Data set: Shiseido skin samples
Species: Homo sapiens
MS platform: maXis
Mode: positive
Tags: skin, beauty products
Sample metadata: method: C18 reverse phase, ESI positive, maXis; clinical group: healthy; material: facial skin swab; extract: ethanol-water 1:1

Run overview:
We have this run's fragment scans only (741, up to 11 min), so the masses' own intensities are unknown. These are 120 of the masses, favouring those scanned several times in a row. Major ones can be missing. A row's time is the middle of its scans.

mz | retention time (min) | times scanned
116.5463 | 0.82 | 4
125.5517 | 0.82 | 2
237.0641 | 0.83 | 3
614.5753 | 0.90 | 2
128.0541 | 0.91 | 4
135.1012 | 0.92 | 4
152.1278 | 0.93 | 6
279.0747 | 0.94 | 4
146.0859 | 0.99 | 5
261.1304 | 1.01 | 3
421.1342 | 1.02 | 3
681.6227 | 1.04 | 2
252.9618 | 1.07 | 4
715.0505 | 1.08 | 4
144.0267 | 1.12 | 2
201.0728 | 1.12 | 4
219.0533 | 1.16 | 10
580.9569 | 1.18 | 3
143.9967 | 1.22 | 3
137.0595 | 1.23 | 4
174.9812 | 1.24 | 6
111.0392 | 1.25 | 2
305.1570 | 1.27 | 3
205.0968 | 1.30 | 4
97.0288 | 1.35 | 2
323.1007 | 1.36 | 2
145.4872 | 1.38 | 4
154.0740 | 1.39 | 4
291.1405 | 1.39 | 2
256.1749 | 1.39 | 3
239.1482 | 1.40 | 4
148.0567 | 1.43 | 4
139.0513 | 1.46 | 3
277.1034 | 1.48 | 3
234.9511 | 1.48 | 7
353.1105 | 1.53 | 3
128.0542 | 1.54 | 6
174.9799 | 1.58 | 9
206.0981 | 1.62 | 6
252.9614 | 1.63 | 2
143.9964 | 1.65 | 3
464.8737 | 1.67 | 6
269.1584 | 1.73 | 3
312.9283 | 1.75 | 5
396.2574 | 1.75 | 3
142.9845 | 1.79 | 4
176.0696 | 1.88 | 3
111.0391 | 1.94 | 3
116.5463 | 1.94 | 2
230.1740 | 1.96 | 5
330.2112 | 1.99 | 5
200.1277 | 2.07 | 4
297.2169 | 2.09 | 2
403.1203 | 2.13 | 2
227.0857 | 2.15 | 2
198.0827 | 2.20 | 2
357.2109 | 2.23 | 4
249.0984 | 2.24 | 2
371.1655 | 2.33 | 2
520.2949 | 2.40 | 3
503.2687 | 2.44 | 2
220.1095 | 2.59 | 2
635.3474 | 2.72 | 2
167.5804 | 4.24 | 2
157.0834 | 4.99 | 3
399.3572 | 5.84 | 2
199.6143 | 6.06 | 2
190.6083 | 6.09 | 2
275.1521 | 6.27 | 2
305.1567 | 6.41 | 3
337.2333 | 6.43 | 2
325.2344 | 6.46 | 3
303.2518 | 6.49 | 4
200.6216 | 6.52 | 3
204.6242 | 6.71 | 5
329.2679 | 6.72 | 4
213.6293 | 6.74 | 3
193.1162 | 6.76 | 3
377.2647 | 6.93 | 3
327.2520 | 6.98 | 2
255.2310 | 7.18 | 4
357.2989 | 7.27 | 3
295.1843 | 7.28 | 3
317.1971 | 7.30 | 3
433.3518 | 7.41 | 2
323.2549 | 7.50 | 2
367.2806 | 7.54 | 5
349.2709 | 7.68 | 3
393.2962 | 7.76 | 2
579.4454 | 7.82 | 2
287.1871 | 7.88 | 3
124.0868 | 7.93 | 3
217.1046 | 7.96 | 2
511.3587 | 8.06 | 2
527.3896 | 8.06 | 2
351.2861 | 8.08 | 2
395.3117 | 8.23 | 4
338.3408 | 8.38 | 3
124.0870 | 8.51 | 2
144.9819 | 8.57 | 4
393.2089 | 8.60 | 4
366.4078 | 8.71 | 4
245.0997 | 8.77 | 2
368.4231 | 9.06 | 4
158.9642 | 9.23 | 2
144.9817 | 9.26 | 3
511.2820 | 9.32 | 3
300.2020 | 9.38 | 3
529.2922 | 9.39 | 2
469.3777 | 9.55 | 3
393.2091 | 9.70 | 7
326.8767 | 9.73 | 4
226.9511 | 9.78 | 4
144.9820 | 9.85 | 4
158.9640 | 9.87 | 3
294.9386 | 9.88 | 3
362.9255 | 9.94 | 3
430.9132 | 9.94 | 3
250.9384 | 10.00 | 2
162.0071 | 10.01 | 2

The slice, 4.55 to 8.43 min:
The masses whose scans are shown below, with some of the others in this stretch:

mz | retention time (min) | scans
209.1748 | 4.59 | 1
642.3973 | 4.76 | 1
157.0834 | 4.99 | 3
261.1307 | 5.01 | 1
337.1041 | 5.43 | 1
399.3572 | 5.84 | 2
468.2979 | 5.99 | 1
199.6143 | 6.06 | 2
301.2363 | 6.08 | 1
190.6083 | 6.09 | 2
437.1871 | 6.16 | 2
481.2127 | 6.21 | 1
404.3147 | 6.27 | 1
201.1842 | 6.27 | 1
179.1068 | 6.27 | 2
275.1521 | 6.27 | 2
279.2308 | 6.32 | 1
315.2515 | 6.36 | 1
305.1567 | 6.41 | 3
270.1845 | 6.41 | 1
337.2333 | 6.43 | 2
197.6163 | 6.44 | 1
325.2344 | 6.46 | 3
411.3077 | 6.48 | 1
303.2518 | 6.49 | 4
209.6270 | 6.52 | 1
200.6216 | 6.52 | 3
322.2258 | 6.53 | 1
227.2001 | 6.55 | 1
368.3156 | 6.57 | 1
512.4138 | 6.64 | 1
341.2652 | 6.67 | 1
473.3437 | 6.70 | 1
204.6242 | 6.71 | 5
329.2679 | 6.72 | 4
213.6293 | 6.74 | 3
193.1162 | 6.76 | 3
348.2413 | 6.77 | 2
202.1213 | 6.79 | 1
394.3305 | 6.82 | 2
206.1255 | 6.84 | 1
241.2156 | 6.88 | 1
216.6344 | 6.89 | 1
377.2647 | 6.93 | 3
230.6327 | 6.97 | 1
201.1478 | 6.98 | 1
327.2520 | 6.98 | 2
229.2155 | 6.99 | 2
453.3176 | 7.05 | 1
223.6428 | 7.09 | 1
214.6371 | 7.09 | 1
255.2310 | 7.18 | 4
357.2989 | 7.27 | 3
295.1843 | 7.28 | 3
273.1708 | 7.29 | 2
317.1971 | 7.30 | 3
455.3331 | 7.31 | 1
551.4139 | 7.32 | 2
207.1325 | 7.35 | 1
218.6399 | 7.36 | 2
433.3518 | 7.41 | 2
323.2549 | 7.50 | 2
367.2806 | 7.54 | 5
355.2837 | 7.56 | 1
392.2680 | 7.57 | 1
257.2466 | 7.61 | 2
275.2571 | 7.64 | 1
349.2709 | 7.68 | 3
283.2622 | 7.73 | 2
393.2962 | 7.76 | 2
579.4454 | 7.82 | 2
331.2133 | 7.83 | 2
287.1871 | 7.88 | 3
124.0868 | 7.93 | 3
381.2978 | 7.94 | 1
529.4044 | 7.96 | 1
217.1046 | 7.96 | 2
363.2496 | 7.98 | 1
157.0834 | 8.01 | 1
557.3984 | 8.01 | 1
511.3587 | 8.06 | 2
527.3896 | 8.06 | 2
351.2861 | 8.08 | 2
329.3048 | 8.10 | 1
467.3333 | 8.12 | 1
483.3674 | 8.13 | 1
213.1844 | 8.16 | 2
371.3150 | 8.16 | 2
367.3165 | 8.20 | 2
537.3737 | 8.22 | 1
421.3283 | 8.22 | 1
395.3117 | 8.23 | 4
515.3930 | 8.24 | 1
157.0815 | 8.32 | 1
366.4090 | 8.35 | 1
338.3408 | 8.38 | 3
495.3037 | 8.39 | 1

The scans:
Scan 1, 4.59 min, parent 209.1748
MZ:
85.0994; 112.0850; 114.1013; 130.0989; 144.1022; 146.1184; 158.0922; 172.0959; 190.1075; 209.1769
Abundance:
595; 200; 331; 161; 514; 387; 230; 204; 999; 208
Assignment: No confident match or formula.

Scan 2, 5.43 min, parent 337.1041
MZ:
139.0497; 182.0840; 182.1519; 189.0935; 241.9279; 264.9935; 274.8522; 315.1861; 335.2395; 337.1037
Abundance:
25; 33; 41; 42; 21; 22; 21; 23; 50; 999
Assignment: The ion is C18H18NaO5+. Another ion of the same compound would help confirm this.

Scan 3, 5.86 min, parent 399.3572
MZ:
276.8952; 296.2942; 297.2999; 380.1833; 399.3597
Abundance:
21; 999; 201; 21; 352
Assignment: [M+H]+ of C23H46N2O3; probably pendecamaine, CCCCCCCCCCCCCCCC(=O)NCCC[N+](C)(C)CC(=O)[O-] or a near isomer. Estimated probability 0.79. Likely class: Carboxylic acids and derivatives.
Annotated peaks:
m/z 296.2942 C19H38NO+
m/z 399.3597 precursor

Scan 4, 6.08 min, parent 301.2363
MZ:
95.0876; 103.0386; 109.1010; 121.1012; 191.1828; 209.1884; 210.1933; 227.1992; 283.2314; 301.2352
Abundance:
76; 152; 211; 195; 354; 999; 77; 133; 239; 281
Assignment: Tentatively the lipid MG 14:1 (C17H32O4, [M+H]+). A better scan would help confirm this. Estimated probability 0.54.
Annotated peaks:
m/z 103.0386 C4H7O3+
m/z 109.1010 C8H13+
m/z 121.1012 C9H13+
m/z 209.1884 C14H25O+ (loss of C3H8O3)
m/z 227.1992 C14H27O2+ (loss of C3H6O2)
m/z 301.2352 precursor

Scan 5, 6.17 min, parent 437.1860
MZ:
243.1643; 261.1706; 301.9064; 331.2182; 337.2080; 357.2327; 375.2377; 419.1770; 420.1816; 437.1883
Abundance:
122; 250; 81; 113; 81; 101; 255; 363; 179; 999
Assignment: Precursor loses H2O to 419.1770, SO3 to 357.2327.

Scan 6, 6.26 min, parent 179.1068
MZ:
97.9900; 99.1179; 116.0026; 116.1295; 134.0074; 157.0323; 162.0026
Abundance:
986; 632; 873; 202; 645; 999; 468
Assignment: Ion formula probably C11H15O2+. Much of the strong signal is not assigned to this ion.

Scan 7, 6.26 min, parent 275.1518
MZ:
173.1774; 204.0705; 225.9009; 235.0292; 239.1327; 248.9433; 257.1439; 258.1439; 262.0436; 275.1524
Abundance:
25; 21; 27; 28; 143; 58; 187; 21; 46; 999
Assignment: Precursor loses 2 H2O to 239.1327. Fragments with one fitting formula: 173.1774 C8H21N4+.

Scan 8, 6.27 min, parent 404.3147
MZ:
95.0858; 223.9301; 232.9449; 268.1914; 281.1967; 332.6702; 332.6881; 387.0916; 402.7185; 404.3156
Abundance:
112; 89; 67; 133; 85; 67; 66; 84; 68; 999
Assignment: Ion formula probably C25H42NO3+. A better scan would help confirm this.

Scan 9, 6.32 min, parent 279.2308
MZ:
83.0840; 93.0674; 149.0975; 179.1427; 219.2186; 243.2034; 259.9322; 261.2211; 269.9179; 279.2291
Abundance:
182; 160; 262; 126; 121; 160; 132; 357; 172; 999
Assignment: Ion formula probably C18H31O2+.

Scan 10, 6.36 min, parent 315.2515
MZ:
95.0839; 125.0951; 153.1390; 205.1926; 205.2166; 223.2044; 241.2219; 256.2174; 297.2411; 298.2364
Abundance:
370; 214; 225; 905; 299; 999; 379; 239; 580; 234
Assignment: Tentatively the lipid MG 15:1 (C18H34O4, [M+H]+). Much of the strong signal is not assigned to this ion.

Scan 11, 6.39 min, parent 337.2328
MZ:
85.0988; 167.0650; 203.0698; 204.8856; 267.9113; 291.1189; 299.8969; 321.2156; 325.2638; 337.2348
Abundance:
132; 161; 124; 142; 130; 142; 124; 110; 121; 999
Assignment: Appears at about the same time as scan 10, and together they fit one molecule, C18H34O4, as [M+H]+ there and [M+Na]+ here. So this ion is probably C18H34NaO4+.

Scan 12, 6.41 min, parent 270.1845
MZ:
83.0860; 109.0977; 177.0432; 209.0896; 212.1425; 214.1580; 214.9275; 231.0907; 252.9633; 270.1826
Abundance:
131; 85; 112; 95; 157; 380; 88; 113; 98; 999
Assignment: The ion is C18H24NO+. A better scan would help confirm this.

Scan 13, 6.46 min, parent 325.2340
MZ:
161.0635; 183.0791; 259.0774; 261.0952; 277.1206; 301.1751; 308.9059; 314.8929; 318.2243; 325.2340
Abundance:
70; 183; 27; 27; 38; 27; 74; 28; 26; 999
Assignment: The ion is C17H34NaO4+. Another ion of the same compound would help confirm this.

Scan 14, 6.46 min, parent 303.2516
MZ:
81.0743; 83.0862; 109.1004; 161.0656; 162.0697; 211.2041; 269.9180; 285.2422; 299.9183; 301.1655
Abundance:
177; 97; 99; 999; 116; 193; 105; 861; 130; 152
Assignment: Ion formula probably C17H35O4+. Much of the strong signal is not assigned to this ion.

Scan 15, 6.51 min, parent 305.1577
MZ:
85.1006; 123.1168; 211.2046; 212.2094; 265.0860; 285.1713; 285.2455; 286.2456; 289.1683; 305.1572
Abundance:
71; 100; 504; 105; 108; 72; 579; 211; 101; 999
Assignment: Fragments with one fitting formula: 85.1006 C6H13+.

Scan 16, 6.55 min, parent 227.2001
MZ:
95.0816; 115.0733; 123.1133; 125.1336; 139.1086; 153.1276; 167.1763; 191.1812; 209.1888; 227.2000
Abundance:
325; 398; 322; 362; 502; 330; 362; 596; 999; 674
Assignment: Ion C14H27O2+, likely [M+H]+ of C14H26O2; structure open. Much of the strong signal is not assigned to this ion.

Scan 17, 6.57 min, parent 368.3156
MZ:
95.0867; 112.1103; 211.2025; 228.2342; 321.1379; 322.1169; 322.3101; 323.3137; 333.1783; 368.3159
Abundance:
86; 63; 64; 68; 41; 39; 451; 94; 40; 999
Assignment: Ion formula probably C22H42NO3+. Estimated probability 0.82.
Annotated peaks:
m/z 95.0867 C7H11+
m/z 112.1103 C7H14N+
m/z 228.2342 C14H30NO+
m/z 322.3101 C21H40NO+ (loss of CH2O2)
m/z 368.3159 precursor

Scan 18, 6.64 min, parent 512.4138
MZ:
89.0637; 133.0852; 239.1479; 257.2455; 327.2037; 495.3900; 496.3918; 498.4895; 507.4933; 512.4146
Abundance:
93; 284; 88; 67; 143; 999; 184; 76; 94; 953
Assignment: [M+NH4]+ of C26H54O8; a weak lead is Dodecylheptaglycol, CCCCCCCCCCCCOCCOCCOCCOCCOCCOCCOCCO or something close to it. Estimated probability 0.63. Likely class: Organooxygen compounds. A better scan would help confirm this.
Annotated peaks:
m/z 133.0852 C6H13O3+
m/z 239.1479 C10H23O6+
m/z 257.2455 C16H33O2+
m/z 327.2037 C14H31O8+
m/z 495.3900 C26H55O8+ (loss of NH3)
m/z 512.4146 precursor

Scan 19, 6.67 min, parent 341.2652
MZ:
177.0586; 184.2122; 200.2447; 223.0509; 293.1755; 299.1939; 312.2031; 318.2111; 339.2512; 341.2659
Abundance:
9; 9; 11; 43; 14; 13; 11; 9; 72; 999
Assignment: Ion formula probably C18H38NaO4+. Another ion of the same compound would help confirm this.

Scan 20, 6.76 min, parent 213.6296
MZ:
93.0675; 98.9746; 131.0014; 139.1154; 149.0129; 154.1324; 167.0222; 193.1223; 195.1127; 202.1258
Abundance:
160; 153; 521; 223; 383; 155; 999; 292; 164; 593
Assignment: No annotation.

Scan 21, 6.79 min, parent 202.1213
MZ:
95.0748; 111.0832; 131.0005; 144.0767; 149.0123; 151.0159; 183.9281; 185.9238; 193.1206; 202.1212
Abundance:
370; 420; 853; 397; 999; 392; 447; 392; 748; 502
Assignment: Not annotated.

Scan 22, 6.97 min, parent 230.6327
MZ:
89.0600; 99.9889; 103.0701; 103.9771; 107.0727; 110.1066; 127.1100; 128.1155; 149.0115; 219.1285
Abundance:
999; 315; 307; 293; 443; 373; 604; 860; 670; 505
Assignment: No confident match or formula.

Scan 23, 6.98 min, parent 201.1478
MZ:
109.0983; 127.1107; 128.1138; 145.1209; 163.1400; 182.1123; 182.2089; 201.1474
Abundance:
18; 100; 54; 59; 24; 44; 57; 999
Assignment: The ion is C11H21O3+. A better scan would help confirm this.

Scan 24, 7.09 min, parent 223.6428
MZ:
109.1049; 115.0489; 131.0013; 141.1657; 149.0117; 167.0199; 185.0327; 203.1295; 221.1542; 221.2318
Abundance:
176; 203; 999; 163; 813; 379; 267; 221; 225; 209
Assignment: Not annotated.

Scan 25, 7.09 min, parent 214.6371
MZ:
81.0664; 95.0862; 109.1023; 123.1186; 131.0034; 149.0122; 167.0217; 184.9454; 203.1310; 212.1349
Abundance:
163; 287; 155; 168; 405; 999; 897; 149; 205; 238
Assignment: Unassigned.

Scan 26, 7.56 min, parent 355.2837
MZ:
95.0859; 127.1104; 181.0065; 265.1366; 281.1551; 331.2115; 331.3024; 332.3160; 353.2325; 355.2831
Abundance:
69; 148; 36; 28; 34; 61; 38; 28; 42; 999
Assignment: Ion formula probably C21H39O4+. Another ion of the same compound would help confirm this.

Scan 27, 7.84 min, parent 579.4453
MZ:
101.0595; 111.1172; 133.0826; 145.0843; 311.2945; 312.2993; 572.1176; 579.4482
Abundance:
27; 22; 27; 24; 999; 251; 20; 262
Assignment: Ion formula probably C31H63O9+. Estimated probability 0.60.
Candidates for C31H62O9 [M+H]+, with the chance of each:
CCCCCCCCCCCCCCCCCC(=O)OCCOCC(COCCOCCOCCO)OCCO (in silico): 0.10
something else: 0.90
Annotated peaks:
m/z 311.2945 C20H39O2+
m/z 579.4482 precursor

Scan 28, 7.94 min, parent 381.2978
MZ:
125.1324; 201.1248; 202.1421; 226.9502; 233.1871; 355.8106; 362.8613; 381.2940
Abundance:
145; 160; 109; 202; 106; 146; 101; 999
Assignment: Ion formula probably C21H42NaO4+. Another ion of the same compound would help confirm this.

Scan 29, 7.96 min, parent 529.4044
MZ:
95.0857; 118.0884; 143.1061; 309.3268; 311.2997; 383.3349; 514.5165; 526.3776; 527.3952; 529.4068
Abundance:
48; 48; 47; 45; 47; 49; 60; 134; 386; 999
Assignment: Ion formula probably C28H58NaO7+. Another ion of the same compound would help confirm this.

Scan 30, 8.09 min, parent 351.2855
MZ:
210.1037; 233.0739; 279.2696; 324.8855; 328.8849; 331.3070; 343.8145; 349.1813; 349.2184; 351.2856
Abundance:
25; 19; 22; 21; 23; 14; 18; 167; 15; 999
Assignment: The ion is C20H40NaO3+. Another ion of the same compound would help confirm this.

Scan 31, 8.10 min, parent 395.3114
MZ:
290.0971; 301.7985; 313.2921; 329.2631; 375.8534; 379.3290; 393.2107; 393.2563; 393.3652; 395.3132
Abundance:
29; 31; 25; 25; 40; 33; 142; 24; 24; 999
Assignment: Ion formula probably C24H43O4+. A better scan would help confirm this.

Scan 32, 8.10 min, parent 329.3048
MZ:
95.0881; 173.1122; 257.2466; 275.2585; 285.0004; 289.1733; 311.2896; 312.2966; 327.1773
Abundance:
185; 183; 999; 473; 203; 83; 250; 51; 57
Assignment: Ion C20H41O3+, likely [M+H]+ of C20H40O3; structure open. Estimated probability 0.74. Likely class: Fatty Acyls.
Annotated peaks:
m/z 257.2466 C16H33O2+ (loss of C4H8O)
m/z 275.2585 C16H35O3+ (loss of C4H6)

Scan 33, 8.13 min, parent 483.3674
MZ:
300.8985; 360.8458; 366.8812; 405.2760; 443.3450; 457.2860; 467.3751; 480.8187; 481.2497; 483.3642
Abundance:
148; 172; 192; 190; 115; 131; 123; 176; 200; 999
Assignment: Ion formula probably C26H52NaO6+. Another ion of the same compound would help confirm this. Much of the strong signal is not assigned to this ion.

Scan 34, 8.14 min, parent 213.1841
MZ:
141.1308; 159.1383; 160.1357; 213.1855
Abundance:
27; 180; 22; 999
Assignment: Ion formula probably C13H25O2+. Estimated probability 0.75.
Candidates for C13H24O2 [M+H]+, with the chance of each:
but-3-enyl nonanoate, C=CCCOC(=O)CCCCCCCC: 0.14
2-ethyl-2-[3-(2-methylprop-1-enoxy)propyl]oxolane, CCC1(CCCOC=C(C)C)CCCO1: 0.05
something else: 0.81
Annotated peaks:
m/z 159.1383 C9H19O2+ (loss of C4H6)
m/z 213.1855 precursor

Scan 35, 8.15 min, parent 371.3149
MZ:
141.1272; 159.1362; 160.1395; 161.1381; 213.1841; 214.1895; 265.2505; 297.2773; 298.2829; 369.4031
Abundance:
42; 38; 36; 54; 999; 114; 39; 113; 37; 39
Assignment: Ion formula probably C22H43O4+. A better scan would help confirm this. Estimated probability 0.77.
Annotated peaks:
m/z 141.1272 C9H17O+
m/z 213.1841 C13H25O2+
m/z 297.2773 C19H37O2+ (loss of C3H6O2)

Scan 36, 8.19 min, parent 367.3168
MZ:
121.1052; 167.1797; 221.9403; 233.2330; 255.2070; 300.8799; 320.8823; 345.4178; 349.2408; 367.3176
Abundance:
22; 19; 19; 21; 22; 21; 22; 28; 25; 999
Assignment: The ion is C21H44NaO3+. Another ion of the same compound would help confirm this.

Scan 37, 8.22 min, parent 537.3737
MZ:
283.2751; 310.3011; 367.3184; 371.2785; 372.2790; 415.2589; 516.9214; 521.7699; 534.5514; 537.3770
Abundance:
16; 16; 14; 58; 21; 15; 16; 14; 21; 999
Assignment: Ion formula probably C29H54NaO7+. Another ion of the same compound would help confirm this.

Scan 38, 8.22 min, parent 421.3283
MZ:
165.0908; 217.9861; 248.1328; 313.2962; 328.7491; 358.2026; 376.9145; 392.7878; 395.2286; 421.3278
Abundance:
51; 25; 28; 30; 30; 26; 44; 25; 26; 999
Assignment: Ion formula probably C24H46NaO4+. Another ion of the same compound would help confirm this.

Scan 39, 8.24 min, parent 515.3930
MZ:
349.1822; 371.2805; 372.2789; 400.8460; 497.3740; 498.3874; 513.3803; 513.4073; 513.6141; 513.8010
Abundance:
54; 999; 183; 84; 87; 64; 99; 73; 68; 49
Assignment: Ion formula probably C29H55O7+. A better scan would help confirm this. Estimated probability 0.76.
Annotated peaks:
m/z 371.2805 C21H39O5+

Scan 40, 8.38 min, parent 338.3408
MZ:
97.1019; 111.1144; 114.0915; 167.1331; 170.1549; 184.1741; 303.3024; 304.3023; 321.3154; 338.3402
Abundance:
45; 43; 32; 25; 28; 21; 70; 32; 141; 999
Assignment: Probably FA 22:1 amide, C22H43NO, as [M+H]+. Estimated probability 0.75.
Annotated peaks:
m/z 97.1019 C7H13+
m/z 114.0915 C6H12NO+
m/z 170.1549 C10H20NO+
m/z 303.3024 C22H39+ (loss of H2O + NH3)
m/z 304.3023 C21H38N+
m/z 321.3154 C22H41O+ (loss of NH3)
m/z 338.3402 precursor

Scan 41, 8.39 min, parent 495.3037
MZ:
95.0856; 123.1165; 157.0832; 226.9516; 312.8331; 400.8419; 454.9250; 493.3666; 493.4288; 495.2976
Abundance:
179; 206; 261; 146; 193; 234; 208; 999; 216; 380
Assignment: The ion is C29H45NaO3P+. Another ion of the same compound would help confirm this. Much of the strong signal is not assigned to this ion.

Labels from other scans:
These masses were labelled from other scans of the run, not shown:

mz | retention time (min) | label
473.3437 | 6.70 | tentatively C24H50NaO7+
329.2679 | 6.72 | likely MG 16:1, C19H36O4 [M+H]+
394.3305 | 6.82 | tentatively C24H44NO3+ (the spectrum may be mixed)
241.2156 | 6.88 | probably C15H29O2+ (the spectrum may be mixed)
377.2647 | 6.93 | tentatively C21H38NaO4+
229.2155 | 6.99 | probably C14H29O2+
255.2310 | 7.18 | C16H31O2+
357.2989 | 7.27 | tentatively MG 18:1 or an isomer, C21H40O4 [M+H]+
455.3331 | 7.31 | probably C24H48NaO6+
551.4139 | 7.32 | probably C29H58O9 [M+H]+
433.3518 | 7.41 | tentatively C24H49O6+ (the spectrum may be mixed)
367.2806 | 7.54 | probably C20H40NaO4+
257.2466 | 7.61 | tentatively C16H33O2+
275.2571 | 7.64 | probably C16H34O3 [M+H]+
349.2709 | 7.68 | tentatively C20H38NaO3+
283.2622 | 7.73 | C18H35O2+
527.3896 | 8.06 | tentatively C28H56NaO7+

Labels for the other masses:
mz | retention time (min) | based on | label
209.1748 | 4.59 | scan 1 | unlabelled
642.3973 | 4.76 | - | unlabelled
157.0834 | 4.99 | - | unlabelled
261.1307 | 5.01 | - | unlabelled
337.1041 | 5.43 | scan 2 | probably C18H18NaO5+
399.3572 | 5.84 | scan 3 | likely pendecamaine or an isomer, C23H46N2O3 [M+H]+, usually a lab contaminant
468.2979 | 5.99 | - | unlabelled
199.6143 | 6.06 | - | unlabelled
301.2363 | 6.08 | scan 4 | tentatively MG 14:1, C17H32O4 [M+H]+
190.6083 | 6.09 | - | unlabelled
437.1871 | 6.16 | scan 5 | unlabelled
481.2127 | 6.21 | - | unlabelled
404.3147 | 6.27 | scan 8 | tentatively C25H42NO3+
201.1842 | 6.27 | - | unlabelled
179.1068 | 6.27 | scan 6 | tentatively C11H15O2+ (the spectrum may be mixed)
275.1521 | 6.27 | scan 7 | unlabelled
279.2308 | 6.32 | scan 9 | tentatively C18H31O2+
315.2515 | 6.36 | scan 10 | tentatively MG 15:1, C18H34O4 [M+H]+ (the spectrum may be mixed)
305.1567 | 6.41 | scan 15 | unlabelled
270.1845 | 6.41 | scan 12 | probably C18H24NO+
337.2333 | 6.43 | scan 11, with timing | probably [M+Na]+ of the molecule that gives 315.2515 (tentatively MG 15:1)
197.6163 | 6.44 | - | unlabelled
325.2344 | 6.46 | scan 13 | probably C17H34NaO4+
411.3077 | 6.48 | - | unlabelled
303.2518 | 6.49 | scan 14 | tentatively C17H35O4+ (the spectrum may be mixed)
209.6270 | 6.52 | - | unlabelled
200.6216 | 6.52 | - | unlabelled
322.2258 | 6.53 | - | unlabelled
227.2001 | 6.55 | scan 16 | probably C14H26O2 [M+H]+ (the spectrum may be mixed)
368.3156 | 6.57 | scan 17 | tentatively C22H42NO3+
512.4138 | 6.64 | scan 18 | tentatively Dodecylheptaglycol or an isomer, C26H54O8 [M+NH4]+, usually a lab contaminant
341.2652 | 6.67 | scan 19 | tentatively C18H38NaO4+
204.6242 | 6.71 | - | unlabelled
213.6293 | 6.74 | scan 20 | unlabelled
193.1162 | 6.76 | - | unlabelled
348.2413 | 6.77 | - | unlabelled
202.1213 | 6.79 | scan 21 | unlabelled
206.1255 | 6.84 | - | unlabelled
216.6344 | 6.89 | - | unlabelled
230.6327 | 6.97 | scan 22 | unlabelled
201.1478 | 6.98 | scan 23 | probably C11H21O3+
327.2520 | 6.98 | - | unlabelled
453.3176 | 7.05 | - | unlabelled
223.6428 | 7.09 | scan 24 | unlabelled
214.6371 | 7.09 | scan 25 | unlabelled
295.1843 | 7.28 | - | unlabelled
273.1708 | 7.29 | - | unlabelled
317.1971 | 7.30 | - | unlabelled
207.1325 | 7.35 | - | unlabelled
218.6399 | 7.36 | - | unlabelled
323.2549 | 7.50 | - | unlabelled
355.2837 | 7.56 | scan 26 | tentatively C21H39O4+
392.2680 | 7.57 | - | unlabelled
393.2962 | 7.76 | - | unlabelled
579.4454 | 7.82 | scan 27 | tentatively C31H63O9+
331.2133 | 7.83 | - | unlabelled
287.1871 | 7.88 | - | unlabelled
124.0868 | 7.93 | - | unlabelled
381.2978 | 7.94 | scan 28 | tentatively C21H42NaO4+
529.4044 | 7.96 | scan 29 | tentatively C28H58NaO7+
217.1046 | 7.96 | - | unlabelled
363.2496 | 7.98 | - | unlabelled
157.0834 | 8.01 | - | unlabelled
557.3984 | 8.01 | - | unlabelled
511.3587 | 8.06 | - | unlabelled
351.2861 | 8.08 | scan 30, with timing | probably [M+Na]+ of the molecule that gives 329.3048 (C20H40O3)
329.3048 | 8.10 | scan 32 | probably C20H40O3 [M+H]+
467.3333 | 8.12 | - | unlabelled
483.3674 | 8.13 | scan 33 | tentatively C26H52NaO6+ (the spectrum may be mixed)
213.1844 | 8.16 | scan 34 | tentatively C13H25O2+
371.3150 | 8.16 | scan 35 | tentatively C22H43O4+
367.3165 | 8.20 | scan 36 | probably C21H44NaO3+
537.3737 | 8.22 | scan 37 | tentatively C29H54NaO7+
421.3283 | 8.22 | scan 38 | tentatively C24H46NaO4+
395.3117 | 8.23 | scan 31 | tentatively C24H43O4+
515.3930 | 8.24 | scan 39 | tentatively C29H55O7+
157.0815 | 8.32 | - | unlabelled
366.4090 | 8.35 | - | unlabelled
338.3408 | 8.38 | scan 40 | likely FA 22:1 amide, C22H43NO [M+H]+, usually a lab contaminant
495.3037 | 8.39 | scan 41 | probably C29H45NaO3P+ (the spectrum may be mixed)

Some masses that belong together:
- At 6.36 min, 2 masses probably come from one molecule, tentatively MG 15:1 (C18H34O4): 315.2515 [M+H]+ and 337.2333 [M+Na]+.
- At 8.10 min, 2 masses probably come from one molecule, C20H40O3: 329.3048 [M+H]+ and 351.2861 [M+Na]+.